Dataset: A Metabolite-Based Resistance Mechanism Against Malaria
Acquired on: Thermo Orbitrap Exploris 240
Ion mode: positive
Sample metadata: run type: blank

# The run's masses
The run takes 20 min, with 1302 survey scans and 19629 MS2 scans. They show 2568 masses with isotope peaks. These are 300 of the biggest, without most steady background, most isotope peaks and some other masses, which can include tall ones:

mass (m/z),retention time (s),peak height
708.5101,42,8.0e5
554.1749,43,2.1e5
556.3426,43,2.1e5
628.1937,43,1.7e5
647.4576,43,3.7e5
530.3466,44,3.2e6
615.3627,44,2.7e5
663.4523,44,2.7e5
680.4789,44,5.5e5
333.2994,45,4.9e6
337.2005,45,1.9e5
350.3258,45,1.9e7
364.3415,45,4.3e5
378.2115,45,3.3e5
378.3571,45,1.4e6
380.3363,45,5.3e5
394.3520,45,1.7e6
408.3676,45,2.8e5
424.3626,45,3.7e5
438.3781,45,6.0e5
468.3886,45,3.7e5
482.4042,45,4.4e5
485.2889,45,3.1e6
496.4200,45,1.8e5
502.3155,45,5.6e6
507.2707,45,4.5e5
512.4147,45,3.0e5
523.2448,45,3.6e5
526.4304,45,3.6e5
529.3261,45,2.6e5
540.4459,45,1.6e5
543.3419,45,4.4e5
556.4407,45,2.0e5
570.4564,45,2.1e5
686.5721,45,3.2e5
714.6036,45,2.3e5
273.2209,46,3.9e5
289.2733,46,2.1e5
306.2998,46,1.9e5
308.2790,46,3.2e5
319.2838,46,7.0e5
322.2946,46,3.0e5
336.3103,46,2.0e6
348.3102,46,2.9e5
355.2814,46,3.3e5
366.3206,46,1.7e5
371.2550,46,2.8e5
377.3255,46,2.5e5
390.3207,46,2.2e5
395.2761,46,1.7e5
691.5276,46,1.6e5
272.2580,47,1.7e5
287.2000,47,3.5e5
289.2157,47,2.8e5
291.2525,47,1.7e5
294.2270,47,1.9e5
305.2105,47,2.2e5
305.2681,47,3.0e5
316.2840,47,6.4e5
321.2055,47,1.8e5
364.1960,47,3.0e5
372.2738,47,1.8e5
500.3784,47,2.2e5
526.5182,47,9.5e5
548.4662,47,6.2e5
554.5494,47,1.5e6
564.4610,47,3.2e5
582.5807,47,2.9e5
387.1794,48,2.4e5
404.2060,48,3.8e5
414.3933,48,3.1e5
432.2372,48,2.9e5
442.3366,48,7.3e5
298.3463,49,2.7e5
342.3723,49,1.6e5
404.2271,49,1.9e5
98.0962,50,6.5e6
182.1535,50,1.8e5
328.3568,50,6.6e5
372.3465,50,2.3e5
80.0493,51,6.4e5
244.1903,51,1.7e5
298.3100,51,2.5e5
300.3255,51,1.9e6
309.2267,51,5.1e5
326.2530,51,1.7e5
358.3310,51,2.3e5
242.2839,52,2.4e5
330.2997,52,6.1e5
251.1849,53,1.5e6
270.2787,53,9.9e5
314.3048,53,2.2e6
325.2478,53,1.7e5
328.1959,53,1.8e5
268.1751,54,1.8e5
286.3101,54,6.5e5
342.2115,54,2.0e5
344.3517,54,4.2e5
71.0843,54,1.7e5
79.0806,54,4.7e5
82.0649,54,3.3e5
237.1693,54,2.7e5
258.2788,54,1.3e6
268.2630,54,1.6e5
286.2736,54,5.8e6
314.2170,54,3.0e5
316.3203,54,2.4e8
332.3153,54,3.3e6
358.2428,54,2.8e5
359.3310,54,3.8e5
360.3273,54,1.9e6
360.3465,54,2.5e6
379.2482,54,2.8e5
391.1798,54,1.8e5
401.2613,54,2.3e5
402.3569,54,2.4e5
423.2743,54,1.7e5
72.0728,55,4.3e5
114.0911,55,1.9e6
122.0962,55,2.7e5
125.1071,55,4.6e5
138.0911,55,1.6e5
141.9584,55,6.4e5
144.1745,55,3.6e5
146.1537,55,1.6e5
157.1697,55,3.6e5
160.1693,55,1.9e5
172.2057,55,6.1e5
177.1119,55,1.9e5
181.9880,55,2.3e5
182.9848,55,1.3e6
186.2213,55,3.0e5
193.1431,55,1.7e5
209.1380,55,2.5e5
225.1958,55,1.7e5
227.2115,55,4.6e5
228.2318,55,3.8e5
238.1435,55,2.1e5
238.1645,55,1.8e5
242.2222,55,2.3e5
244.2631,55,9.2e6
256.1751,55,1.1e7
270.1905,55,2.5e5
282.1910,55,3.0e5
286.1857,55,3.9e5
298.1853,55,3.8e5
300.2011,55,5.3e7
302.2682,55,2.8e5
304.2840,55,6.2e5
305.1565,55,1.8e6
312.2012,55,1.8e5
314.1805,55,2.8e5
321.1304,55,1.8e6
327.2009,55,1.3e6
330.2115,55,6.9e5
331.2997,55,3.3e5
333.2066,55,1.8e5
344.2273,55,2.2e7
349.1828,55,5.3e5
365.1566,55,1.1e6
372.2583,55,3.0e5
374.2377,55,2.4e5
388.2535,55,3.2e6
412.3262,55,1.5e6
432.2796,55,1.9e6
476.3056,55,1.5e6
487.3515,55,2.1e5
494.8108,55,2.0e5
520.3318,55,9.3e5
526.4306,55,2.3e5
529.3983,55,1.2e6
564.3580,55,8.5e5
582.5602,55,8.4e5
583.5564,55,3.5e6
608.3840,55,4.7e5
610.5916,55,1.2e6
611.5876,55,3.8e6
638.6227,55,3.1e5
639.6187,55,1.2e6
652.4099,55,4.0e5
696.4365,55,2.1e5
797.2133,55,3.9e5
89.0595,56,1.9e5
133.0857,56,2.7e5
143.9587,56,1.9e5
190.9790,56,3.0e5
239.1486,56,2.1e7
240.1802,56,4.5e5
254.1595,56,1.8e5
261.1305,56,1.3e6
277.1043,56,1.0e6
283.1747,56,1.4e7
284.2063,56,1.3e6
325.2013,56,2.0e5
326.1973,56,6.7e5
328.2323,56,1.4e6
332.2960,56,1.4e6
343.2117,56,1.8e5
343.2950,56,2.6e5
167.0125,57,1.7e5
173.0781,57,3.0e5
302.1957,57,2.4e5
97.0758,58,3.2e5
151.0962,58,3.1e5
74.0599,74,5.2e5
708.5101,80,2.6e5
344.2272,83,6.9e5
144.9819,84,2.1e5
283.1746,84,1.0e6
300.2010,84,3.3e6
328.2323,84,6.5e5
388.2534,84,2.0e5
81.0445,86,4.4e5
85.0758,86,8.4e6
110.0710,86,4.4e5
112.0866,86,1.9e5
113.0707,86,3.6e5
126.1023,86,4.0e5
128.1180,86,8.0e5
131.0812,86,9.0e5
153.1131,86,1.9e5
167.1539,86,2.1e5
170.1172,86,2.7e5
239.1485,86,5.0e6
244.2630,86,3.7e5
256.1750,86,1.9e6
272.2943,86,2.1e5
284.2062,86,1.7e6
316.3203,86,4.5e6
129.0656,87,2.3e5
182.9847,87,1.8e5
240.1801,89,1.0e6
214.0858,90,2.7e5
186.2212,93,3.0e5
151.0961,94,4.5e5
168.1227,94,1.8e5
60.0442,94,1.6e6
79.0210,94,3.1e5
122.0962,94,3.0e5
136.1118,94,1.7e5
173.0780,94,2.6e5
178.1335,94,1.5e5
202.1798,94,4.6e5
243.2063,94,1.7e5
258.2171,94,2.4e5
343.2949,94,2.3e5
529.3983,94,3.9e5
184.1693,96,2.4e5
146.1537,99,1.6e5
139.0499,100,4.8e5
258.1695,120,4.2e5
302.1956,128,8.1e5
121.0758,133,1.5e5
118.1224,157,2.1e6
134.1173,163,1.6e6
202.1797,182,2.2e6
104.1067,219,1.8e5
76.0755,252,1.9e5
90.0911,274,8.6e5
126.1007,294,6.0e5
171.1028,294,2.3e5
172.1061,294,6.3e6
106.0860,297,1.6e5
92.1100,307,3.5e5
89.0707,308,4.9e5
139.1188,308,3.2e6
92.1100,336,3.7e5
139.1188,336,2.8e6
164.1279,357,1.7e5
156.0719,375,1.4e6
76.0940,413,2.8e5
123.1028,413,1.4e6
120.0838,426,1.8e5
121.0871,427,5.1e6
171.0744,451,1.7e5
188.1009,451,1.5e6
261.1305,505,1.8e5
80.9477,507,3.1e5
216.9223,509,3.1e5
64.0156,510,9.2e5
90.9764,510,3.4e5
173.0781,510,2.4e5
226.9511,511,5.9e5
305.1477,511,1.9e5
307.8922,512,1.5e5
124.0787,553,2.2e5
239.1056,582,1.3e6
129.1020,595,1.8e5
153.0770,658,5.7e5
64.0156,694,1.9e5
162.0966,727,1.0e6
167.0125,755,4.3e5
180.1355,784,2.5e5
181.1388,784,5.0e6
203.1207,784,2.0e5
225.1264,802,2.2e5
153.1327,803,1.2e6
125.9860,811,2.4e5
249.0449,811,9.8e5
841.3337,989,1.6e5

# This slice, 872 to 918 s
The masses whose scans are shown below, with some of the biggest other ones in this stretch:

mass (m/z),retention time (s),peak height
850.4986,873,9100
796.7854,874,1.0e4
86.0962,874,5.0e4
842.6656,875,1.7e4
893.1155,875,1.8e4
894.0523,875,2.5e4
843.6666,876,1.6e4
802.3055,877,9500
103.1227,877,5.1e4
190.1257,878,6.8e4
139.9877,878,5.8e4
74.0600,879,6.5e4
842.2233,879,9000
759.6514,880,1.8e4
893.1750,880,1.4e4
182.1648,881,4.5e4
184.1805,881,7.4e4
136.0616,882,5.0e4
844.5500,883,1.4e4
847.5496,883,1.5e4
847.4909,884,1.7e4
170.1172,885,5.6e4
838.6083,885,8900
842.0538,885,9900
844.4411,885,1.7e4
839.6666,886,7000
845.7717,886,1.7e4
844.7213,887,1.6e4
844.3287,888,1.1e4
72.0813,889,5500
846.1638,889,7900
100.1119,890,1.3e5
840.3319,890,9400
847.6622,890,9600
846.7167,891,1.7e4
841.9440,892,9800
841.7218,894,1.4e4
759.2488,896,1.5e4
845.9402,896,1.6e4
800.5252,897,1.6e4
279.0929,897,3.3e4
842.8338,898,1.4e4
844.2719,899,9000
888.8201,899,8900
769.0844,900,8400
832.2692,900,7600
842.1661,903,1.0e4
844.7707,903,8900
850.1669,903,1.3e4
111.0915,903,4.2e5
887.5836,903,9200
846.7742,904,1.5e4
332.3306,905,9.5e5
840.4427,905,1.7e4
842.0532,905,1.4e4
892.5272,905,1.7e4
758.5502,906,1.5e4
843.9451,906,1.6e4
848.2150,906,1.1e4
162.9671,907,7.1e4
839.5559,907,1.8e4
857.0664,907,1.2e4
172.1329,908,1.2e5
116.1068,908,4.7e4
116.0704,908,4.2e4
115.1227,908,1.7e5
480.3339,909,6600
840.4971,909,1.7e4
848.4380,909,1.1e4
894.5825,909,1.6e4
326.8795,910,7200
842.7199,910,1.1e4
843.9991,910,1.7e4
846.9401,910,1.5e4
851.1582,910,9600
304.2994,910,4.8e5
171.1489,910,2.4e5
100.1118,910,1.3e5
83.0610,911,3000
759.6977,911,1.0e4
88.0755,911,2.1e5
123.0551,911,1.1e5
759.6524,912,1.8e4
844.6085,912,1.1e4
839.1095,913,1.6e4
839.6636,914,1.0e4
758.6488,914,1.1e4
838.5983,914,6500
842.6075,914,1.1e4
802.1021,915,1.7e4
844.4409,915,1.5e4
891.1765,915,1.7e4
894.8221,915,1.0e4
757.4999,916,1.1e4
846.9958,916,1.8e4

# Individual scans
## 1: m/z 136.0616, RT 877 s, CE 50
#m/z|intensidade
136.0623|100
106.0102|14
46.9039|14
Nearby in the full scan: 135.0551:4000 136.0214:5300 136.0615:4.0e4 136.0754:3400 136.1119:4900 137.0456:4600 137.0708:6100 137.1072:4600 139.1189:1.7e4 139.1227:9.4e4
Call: Composition C5H6N5+; not identified further. This scan alone may not settle the call.

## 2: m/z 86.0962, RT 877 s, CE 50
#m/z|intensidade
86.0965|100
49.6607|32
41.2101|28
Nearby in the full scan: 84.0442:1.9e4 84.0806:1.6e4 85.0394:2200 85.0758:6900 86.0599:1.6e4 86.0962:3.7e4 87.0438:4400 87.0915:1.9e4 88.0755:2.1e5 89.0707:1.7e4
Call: Composition C5H12N+; not identified further. This scan alone may not settle the call.

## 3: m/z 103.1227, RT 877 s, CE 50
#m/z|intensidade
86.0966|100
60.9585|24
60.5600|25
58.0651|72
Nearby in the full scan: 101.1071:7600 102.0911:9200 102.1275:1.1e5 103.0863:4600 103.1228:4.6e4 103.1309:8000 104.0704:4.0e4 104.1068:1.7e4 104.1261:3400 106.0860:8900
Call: Ion C5H15N2+, likely [M+H]+ of C5H14N2; structure open. (p = 0.80). Likely class: Organonitrogen compounds.
Possible structures for C5H14N2 [M+H]+ (probability):
- Dimethylaminopropylamine, CN(C)CCCN: 25%
- N-Isopropylethylenediamine, CC(C)NCCN: 9%
- 2-N'-ethylpropane-2,2-diamine, CCNC(C)(C)N: 7%
- Cadaverine, NCCCCCN: 3%
- not listed: 56%
Annotated peaks:
- 58.0651 C3H8N+ (loss of C2H7N)
- 86.0966 C5H12N+ (loss of NH3)

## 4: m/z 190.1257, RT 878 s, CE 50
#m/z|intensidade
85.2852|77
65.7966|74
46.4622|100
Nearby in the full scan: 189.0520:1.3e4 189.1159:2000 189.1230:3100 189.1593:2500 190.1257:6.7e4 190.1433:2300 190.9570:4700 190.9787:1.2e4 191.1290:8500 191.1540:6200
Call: Best ion formula, uncertain: C9H20NOS+. This scan alone may not settle the call. Some main peaks are unassigned, so the spectrum may be mixed.

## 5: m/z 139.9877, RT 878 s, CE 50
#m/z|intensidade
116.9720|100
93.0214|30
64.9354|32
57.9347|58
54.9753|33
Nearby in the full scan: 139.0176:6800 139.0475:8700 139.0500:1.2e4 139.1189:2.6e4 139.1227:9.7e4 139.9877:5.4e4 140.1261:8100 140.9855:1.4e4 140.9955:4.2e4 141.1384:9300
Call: Likely inorganic or metal-containing ion. (p = 0.65)

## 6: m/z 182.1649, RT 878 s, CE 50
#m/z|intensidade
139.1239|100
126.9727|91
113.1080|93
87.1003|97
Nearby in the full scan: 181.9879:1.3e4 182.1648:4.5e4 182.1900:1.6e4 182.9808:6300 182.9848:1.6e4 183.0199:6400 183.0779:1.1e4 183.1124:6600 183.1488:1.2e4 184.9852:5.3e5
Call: Best ion formula, uncertain: C10H20N3+. This scan alone may not settle the call.

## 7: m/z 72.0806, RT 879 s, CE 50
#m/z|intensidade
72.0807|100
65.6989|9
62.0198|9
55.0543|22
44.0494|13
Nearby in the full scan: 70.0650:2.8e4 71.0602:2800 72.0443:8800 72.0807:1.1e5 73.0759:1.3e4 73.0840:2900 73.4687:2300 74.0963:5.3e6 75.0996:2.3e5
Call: Ion C4H10N+, likely [M+H]+ of C4H9N; structure open. (p = 0.78).
Possible structures for C4H9N [M+H]+ (probability):
- Pyrrolidine, C1CCNC1: 13%
- not listed: 87%
Annotated peaks:
- 44.0494 C2H6N+ (loss of C2H4)
- 55.0543 C4H7+ (loss of NH3)
- 72.0807 C4H10N+ (precursor)

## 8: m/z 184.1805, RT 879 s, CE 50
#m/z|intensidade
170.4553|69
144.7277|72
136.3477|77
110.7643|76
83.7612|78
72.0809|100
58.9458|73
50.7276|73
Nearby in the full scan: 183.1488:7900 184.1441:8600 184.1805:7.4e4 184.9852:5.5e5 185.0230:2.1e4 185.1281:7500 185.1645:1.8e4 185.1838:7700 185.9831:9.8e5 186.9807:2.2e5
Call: Composition C10H22N3+; not identified further. This scan alone may not settle the call. Some main peaks are unassigned, so the spectrum may be mixed.

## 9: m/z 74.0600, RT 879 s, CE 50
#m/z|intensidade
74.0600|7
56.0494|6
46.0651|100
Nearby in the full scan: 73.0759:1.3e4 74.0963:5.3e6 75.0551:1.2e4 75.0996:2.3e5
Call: Tentatively Dimethylformamide, CN(C)C=O (C3H7NO, [M+H]+). (p = 0.53) The spectrum may be mixed.
Possible structures for C3H7NO [M+H]+ (probability):
- Dimethylformamide, CN(C)C=O: 53%
- N-Methylacetamide, CNC(C)=O: 13%
- Aminoacetone, CC(=O)CN: 4%
- Propanamide, CCC(N)=O: 3%
- not listed: 27%
Annotated peaks:
- 46.0651 C2H8N+ (loss of CO)
- 56.0494 C3H6N+ (loss of H2O)
- 74.0600 C3H8NO+ (precursor)

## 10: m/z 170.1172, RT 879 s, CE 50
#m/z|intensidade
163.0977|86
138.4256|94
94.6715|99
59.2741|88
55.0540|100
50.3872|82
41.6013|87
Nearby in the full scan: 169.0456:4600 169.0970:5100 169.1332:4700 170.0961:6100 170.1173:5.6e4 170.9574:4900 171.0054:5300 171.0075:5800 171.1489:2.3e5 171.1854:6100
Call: Composition C9H16NO2+; not identified further. Some main peaks are unassigned, so the spectrum may be mixed.

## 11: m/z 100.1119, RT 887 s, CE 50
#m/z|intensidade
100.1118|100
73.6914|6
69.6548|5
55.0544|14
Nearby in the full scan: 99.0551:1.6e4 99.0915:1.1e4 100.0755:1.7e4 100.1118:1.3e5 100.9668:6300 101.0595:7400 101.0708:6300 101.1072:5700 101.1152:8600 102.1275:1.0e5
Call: Composition C6H14N+; not identified further. This scan alone may not settle the call. (p = 0.98).
Annotated peaks:
- 55.0544 C4H7+ (loss of C2H7N)
- 100.1118 C6H14N+ (precursor)

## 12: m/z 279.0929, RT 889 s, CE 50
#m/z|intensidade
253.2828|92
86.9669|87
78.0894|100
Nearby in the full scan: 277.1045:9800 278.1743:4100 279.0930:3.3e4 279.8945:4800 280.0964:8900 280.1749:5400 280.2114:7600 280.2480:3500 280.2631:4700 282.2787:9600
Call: Best ion formula, uncertain: C18H16OP+. This scan alone may not settle the call. Some main peaks are unassigned, so the spectrum may be mixed.

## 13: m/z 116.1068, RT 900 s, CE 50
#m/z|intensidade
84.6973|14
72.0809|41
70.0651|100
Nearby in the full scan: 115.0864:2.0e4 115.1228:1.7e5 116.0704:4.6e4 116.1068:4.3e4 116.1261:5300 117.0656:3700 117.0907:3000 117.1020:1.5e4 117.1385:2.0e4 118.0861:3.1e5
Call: Composition C6H14NO+; not identified further. This scan alone may not settle the call. (p = 0.98) The spectrum may be mixed.
Annotated peaks:
- 70.0651 C4H8N+ (loss of C2H6O)
- 72.0809 C4H10N+ (loss of C2H4O)

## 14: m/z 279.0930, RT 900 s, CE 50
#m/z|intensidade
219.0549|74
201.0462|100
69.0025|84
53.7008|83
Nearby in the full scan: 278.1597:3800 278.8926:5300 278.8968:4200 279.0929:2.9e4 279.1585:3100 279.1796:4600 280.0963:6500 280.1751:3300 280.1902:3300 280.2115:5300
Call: [M+H]+ of C18H15OP, probably Triphenylphosphine oxide, O=P(c1ccccc1)(c1ccccc1)c1ccccc1. Some main peaks are unassigned, so the spectrum may be mixed.

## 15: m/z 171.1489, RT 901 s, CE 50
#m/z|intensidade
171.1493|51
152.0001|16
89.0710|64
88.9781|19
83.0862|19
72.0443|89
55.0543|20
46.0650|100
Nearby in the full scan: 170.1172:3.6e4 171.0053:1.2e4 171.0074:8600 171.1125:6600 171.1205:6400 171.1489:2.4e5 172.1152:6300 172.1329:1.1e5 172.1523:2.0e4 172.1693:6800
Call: 3-Cyclohexyl-1,1-dimethylurea, CN(C)C(=O)NC1CCCCC1; C9H18N2O, [M+H]+. No standard was run. (p = 0.92). Likely class: Organic carbonic acids and derivatives.
Possible structures for C9H18N2O [M+H]+ (probability):
- 3-Cyclohexyl-1,1-dimethylurea, CN(C)C(=O)NC1CCCCC1: 92%
- not listed: 8%
Annotated peaks:
- 46.0650 C2H8N+ (loss of C7H11NO)
- 55.0543 C4H7+ (loss of C5H12N2O)
- 72.0443 C3H6NO+ (loss of C6H13N)
- 83.0862 C6H11+ (loss of C3H8N2O)
- 89.0710 C3H9N2O+ (loss of C6H10)
- 171.1493 C9H19N2O+ (precursor)

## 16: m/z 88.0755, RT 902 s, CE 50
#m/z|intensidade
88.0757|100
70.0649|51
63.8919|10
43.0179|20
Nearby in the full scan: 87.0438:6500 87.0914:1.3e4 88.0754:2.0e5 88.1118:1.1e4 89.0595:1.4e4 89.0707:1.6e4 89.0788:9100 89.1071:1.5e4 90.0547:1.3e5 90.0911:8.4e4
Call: Ion C4H10NO+, likely [M+H]+ of C4H9NO; structure open. (p = 0.95).
Possible structures for C4H9NO [M+H]+ (probability):
- 2-(1-Aziridinyl)ethanol, OCCN1CC1: 21%
- Dimethylacetamide, CC(=O)N(C)C: 5%
- pyrrolidin-3-ol, OC1CCNC1: 5%
- 2-methylazetidin-2-ol, CC1(O)CCN1: 3%
- not listed: 66%
Annotated peaks:
- 43.0179 C2H3O+ (loss of C2H7N)
- 70.0649 C4H8N+ (loss of H2O)
- 88.0757 C4H10NO+ (precursor)

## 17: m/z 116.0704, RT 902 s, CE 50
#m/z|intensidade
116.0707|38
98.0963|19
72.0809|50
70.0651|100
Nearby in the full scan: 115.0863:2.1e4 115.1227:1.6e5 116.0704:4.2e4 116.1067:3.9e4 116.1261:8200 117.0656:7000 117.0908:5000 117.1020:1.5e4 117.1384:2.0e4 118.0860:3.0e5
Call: Proline, O=C(O)C1CCCN1; C5H9NO2, [M+H]+. No standard was run. (p = 0.94). Likely class: Carboxylic acids and derivatives.
Possible structures for C5H9NO2 [M+H]+ (probability):
- Proline, O=C(O)C1CCCN1: 94%
- not listed: 6%
Annotated peaks:
- 70.0651 C4H8N+ pyrrolinium (proline/pyrrolidine immonium)
- 72.0809 C4H10N+ (loss of CO2)
- 116.0707 C5H10NO2+ (precursor)

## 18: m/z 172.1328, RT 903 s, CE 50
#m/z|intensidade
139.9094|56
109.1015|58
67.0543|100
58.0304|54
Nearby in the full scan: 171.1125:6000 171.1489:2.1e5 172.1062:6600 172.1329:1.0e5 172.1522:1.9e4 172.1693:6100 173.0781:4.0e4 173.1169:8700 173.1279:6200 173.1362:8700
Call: Composition C9H18NO2+; not identified further. (p = 0.99).
Annotated peaks:
- 67.0543 C5H7+ (loss of C4H11NO2)
- 109.1015 C8H13+ (loss of CH5NO2)

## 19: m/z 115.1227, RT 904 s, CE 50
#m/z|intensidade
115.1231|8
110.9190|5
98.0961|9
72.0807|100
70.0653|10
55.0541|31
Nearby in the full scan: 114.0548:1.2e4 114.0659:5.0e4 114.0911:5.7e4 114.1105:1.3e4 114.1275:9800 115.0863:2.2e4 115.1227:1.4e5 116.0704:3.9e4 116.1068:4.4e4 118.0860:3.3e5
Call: Ion C6H15N2+, likely [M+H]+ of C6H14N2; structure open. (p = 0.74).
Possible structures for C6H14N2 [M+H]+ (probability):
- 2,4,5-trimethylimidazolidine, CC1NC(C)C(C)N1: 5%
- 2-methyl-1,3-diazepane, CC1NCCCCN1: 4%
- N'-ethenylbutane-1,4-diamine, C=CNCCCCN: 4%
- 2-(aziridin-1-yl)-2-methylpropan-1-amine, CC(C)(CN)N1CC1: 3%
- not listed: 84%
Annotated peaks:
- 55.0541 C4H7+ (loss of C2H8N2)
- 70.0653 C4H8N+ (loss of C2H7N)
- 72.0807 C4H10N+ (loss of C2H5N)
- 98.0961 C6H12N+ (loss of NH3)
- 115.1231 C6H15N2+ (precursor)

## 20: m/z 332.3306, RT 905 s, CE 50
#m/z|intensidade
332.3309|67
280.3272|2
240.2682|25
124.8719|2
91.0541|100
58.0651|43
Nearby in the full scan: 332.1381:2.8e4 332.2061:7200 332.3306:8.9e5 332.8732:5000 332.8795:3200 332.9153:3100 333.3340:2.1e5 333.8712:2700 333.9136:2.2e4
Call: Composition C23H42N+; not identified further. (p = 1.00). Likely class: Benzene and substituted derivatives.
Annotated peaks:
- 58.0651 C3H8N+
- 91.0541 C7H7+
- 240.2682 C16H34N+ (loss of C7H8)
- 332.3309 C23H42N+ (precursor)

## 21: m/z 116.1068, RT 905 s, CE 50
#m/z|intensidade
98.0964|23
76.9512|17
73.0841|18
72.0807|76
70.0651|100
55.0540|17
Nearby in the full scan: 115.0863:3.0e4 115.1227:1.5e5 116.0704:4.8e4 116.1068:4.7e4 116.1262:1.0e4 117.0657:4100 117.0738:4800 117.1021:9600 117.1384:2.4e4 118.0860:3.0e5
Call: Composition C6H14NO+; not identified further. (p = 1.00).
Annotated peaks:
- 55.0540 C4H7+ (loss of C2H7NO)
- 70.0651 C4H8N+ (loss of C2H6O)
- 72.0807 C4H10N+ (loss of C2H4O)
- 98.0964 C6H12N+ (loss of H2O)

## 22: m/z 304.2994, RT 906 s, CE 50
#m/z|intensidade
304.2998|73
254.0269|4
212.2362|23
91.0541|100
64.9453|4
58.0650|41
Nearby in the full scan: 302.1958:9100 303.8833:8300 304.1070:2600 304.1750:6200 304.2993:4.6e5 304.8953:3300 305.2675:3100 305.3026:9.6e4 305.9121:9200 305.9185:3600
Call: [M]+ of C21H38N: Benzododecinium, CCCCCCCCCCCC[N+](C)(C)Cc1ccccc1, or an isomer much like it. (p = 0.97). Likely class: Benzene and substituted derivatives.
Annotated peaks:
- 58.0650 C3H8N+
- 91.0541 C7H7+
- 212.2362 C14H30N+ (loss of C7H8)
- 304.2998 C21H38N+ (precursor)

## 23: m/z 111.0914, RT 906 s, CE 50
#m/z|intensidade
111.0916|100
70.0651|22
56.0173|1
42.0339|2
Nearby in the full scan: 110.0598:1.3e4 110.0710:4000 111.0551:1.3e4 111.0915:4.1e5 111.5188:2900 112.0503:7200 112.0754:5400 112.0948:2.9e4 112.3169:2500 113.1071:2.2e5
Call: Composition C6H11N2+; not identified further. (p = 0.99).
Annotated peaks:
- 42.0339 C2H4N+ (loss of C4H7N)
- 70.0651 C4H8N+ (loss of C2H3N)
- 111.0916 C6H11N2+ (precursor)

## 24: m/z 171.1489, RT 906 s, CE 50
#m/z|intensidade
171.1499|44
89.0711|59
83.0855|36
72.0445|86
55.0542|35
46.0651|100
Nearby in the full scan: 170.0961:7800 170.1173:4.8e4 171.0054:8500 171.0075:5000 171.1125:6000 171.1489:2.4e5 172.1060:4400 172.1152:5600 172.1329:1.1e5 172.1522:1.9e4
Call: 3-Cyclohexyl-1,1-dimethylurea, CN(C)C(=O)NC1CCCCC1; C9H18N2O, [M+H]+. No standard was run. (p = 0.92). Likely class: Organic carbonic acids and derivatives.
Possible structures for C9H18N2O [M+H]+ (probability):
- 3-Cyclohexyl-1,1-dimethylurea, CN(C)C(=O)NC1CCCCC1: 92%
- not listed: 8%
Annotated peaks:
- 46.0651 C2H8N+ (loss of C7H11NO)
- 55.0542 C4H7+ (loss of C5H12N2O)
- 72.0445 C3H6NO+ (loss of C6H13N)
- 83.0855 C6H11+ (loss of C3H8N2O)
- 89.0711 C3H9N2O+ (loss of C6H10)
- 171.1499 C9H19N2O+ (precursor)

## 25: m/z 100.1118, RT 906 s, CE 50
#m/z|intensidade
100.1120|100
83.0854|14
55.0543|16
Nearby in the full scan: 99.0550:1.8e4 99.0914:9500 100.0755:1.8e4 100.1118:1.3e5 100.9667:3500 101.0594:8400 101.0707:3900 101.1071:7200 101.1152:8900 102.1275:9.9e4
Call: Composition C6H14N+; not identified further. (p = 1.00).
Annotated peaks:
- 55.0543 C4H7+ (loss of C2H7N)
- 83.0854 C6H11+ (loss of NH3)
- 100.1120 C6H14N+ (precursor)

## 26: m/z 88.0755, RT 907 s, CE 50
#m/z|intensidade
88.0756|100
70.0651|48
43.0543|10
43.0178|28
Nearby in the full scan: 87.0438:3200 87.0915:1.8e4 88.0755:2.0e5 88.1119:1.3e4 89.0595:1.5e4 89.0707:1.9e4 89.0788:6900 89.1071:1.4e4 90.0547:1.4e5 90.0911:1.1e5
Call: Ion C4H10NO+, likely [M+H]+ of C4H9NO; structure open. (p = 0.93).
Possible structures for C4H9NO [M+H]+ (probability):
- 3-aminobutan-2-one, CC(=O)C(C)N: 19%
- not listed: 81%
Annotated peaks:
- 43.0178 C2H3O+ (loss of C2H7N)
- 43.0543 C3H7+ (loss of CH3NO)
- 70.0651 C4H8N+ (loss of H2O)
- 88.0756 C4H10NO+ (precursor)

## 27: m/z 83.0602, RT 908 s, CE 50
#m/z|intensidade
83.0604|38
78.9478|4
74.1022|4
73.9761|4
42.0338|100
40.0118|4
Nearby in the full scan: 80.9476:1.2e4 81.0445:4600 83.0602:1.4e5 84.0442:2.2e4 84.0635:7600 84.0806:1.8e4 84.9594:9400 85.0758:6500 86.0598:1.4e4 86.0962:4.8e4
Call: Composition C4H7N2+; not identified further. (p = 0.99).
Annotated peaks:
- 42.0338 C2H4N+ (loss of C2H3N)
- 83.0604 C4H7N2+ (precursor)

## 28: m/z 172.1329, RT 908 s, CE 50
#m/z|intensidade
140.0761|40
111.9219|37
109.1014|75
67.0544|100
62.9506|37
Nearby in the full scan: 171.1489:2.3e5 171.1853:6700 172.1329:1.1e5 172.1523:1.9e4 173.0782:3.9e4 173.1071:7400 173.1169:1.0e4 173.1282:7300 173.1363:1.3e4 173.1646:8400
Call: Composition C9H18NO2+; not identified further. (p = 0.99).
Annotated peaks:
- 67.0544 C5H7+ (loss of C4H11NO2)
- 109.1014 C8H13+ (loss of CH5NO2)

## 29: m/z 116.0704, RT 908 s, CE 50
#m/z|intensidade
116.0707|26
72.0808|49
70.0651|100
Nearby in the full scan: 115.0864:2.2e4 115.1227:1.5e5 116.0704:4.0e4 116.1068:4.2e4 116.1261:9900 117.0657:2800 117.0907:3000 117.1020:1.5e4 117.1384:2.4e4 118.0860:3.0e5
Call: Proline, O=C(O)C1CCCN1; C5H9NO2, [M+H]+. No standard was run. (p = 0.96). Likely class: Carboxylic acids and derivatives.
Possible structures for C5H9NO2 [M+H]+ (probability):
- Proline, O=C(O)C1CCCN1: 96%
- not listed: 4%
Annotated peaks:
- 70.0651 C4H8N+ pyrrolinium (proline/pyrrolidine immonium)
- 72.0808 C4H10N+ (loss of CO2)
- 116.0707 C5H10NO2+ (precursor)

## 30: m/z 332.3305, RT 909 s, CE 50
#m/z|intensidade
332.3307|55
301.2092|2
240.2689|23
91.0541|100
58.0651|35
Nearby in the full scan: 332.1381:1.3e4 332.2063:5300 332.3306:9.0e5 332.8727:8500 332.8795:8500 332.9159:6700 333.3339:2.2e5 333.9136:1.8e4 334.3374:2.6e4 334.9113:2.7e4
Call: [M]+ of C23H42N: Benzyl-dimethyl-tetradecylammonium, CCCCCCCCCCCCCC[N+](C)(C)Cc1ccccc1, or an isomer much like it. (p = 0.96). Likely class: Benzene and substituted derivatives.
Annotated peaks:
- 58.0651 C3H8N+
- 91.0541 C7H7+
- 240.2689 C16H34N+ (loss of C7H8)
- 332.3307 C23H42N+ (precursor)

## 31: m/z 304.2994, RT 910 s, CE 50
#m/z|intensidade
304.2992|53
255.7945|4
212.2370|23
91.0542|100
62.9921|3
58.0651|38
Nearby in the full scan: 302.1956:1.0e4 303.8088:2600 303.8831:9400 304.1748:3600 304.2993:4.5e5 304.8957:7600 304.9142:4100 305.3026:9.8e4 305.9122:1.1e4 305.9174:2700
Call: Composition C21H38N+; not identified further. (p = 1.00). Likely class: Benzene and substituted derivatives.
Annotated peaks:
- 58.0651 C3H8N+
- 91.0542 C7H7+
- 212.2370 C14H30N+ (loss of C7H8)
- 304.2992 C21H38N+ (precursor)

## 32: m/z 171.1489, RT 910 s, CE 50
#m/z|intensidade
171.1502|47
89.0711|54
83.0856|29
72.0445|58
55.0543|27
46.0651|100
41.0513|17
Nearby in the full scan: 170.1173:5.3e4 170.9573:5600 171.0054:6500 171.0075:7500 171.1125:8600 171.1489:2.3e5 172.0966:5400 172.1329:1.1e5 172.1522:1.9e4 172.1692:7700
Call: 3-Cyclohexyl-1,1-dimethylurea, CN(C)C(=O)NC1CCCCC1; C9H18N2O, [M+H]+. No standard was run. (p = 0.92). Likely class: Organic carbonic acids and derivatives.
Possible structures for C9H18N2O [M+H]+ (probability):
- 3-Cyclohexyl-1,1-dimethylurea, CN(C)C(=O)NC1CCCCC1: 92%
- not listed: 8%
Annotated peaks:
- 46.0651 C2H8N+ (loss of C7H11NO)
- 55.0543 C4H7+ (loss of C5H12N2O)
- 72.0445 C3H6NO+ (loss of C6H13N)
- 83.0856 C6H11+ (loss of C3H8N2O)
- 89.0711 C3H9N2O+ (loss of C6H10)
- 171.1502 C9H19N2O+ (precursor)

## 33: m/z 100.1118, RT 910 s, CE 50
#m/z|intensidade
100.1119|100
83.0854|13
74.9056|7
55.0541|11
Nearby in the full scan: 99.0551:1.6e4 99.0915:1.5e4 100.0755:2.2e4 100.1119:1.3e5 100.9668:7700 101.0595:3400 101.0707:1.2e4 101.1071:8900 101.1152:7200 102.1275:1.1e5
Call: Composition C6H14N+; not identified further. (p = 1.00).
Annotated peaks:
- 55.0541 C4H7+ (loss of C2H7N)
- 83.0854 C6H11+ (loss of NH3)
- 100.1119 C6H14N+ (precursor)

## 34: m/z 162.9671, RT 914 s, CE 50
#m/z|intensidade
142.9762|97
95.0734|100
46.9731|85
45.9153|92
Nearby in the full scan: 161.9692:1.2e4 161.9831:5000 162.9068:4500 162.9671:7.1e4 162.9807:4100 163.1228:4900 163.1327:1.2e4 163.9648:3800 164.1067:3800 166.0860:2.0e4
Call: Likely inorganic or metal-containing ion. (p = 0.65)

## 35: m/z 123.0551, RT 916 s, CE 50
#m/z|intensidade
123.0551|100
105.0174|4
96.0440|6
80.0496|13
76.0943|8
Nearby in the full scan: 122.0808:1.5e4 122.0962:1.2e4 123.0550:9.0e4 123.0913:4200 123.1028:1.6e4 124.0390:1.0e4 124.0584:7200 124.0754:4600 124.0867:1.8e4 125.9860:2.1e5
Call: Ion C6H7N2O+, likely [M+H]+ of C6H6N2O; structure open. (p = 0.98).
Annotated peaks:
- 80.0496 C5H6N+ (loss of HNCO)
- 96.0440 C5H6NO+ (loss of HCN)
- 123.0551 C6H7N2O+ (precursor)

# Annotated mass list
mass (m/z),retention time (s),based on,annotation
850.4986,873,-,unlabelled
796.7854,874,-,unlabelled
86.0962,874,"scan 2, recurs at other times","probably C5H12N+ (perhaps background, or a peak's tail)"
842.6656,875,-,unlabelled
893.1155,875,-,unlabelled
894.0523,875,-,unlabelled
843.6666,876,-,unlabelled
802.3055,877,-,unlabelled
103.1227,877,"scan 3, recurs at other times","probably C5H14N2 [M+H]+ (perhaps background, or a peak's tail)"
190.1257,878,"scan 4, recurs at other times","tentatively C9H20NOS+ (the spectrum may be mixed) (perhaps background, or a peak's tail)"
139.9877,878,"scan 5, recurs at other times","probably an inorganic or metal-containing ion (perhaps background, or a peak's tail)"
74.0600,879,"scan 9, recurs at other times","tentatively Dimethylformamide, C3H7NO [M+H]+ (the spectrum may be mixed), usually a lab contaminant (perhaps background, or a peak's tail)"
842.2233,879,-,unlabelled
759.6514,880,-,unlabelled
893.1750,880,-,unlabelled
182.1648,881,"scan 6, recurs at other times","tentatively C10H20N3+ (perhaps background, or a peak's tail)"
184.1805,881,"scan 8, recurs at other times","probably C10H22N3+ (the spectrum may be mixed) (perhaps background, or a peak's tail)"
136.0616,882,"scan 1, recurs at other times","probably C5H6N5+ (perhaps background, or a peak's tail)"
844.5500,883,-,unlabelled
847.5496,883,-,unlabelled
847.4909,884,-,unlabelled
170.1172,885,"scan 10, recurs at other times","probably C9H16NO2+ (the spectrum may be mixed) (perhaps background, or a peak's tail)"
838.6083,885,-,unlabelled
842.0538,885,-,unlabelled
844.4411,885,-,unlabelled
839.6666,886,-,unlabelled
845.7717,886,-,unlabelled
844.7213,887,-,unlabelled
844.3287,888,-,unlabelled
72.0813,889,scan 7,probably C4H9N [M+H]+
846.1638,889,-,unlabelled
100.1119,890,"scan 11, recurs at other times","probably C6H14N+ (perhaps background, or a peak's tail)"
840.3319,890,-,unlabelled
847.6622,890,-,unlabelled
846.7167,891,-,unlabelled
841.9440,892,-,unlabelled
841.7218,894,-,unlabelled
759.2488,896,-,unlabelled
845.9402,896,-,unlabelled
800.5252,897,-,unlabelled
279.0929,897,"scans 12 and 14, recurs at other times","likely Triphenylphosphine oxide, C18H15OP [M+H]+ (the spectrum may be mixed), usually a lab contaminant (perhaps background, or a peak's tail)"
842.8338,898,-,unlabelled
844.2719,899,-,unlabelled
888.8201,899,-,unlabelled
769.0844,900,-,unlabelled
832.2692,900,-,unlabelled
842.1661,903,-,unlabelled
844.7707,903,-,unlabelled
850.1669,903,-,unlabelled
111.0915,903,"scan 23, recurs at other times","C6H11N2+ (perhaps background, or a peak's tail)"
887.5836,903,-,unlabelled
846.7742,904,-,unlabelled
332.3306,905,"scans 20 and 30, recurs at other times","Benzyl-dimethyl-tetradecylammonium or an isomer, C23H42N [M]+, usually a lab contaminant (perhaps background, or a peak's tail)"
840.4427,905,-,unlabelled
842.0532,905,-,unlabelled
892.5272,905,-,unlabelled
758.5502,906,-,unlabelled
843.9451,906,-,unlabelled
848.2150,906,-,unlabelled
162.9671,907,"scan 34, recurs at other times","probably an inorganic or metal-containing ion (perhaps background, or a peak's tail)"
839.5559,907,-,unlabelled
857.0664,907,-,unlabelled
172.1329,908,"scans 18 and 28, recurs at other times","C9H18NO2+ (perhaps background, or a peak's tail)"
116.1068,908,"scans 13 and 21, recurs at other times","probably C6H14NO+ (the spectrum may be mixed) (perhaps background, or a peak's tail)"
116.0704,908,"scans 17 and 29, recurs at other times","Proline, C5H9NO2 [M+H]+ (perhaps background, or a peak's tail)"
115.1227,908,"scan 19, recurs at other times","probably C6H14N2 [M+H]+ (perhaps background, or a peak's tail)"
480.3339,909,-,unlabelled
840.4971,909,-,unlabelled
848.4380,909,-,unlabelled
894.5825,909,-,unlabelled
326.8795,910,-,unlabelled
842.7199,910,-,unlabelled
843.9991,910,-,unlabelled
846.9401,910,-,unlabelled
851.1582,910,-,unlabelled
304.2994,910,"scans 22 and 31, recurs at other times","Benzododecinium or an isomer, C21H38N [M]+, usually a lab contaminant (perhaps background, or a peak's tail)"
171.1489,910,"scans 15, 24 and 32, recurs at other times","3-Cyclohexyl-1,1-dimethylurea, C9H18N2O [M+H]+ (perhaps background, or a peak's tail)"
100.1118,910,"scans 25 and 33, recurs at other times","C6H14N+ (perhaps background, or a peak's tail)"
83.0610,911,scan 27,C4H7N2+
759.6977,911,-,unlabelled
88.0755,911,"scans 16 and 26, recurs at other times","probably C4H9NO [M+H]+ (perhaps background, or a peak's tail)"
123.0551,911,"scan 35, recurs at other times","probably C6H6N2O [M+H]+ (perhaps background, or a peak's tail)"
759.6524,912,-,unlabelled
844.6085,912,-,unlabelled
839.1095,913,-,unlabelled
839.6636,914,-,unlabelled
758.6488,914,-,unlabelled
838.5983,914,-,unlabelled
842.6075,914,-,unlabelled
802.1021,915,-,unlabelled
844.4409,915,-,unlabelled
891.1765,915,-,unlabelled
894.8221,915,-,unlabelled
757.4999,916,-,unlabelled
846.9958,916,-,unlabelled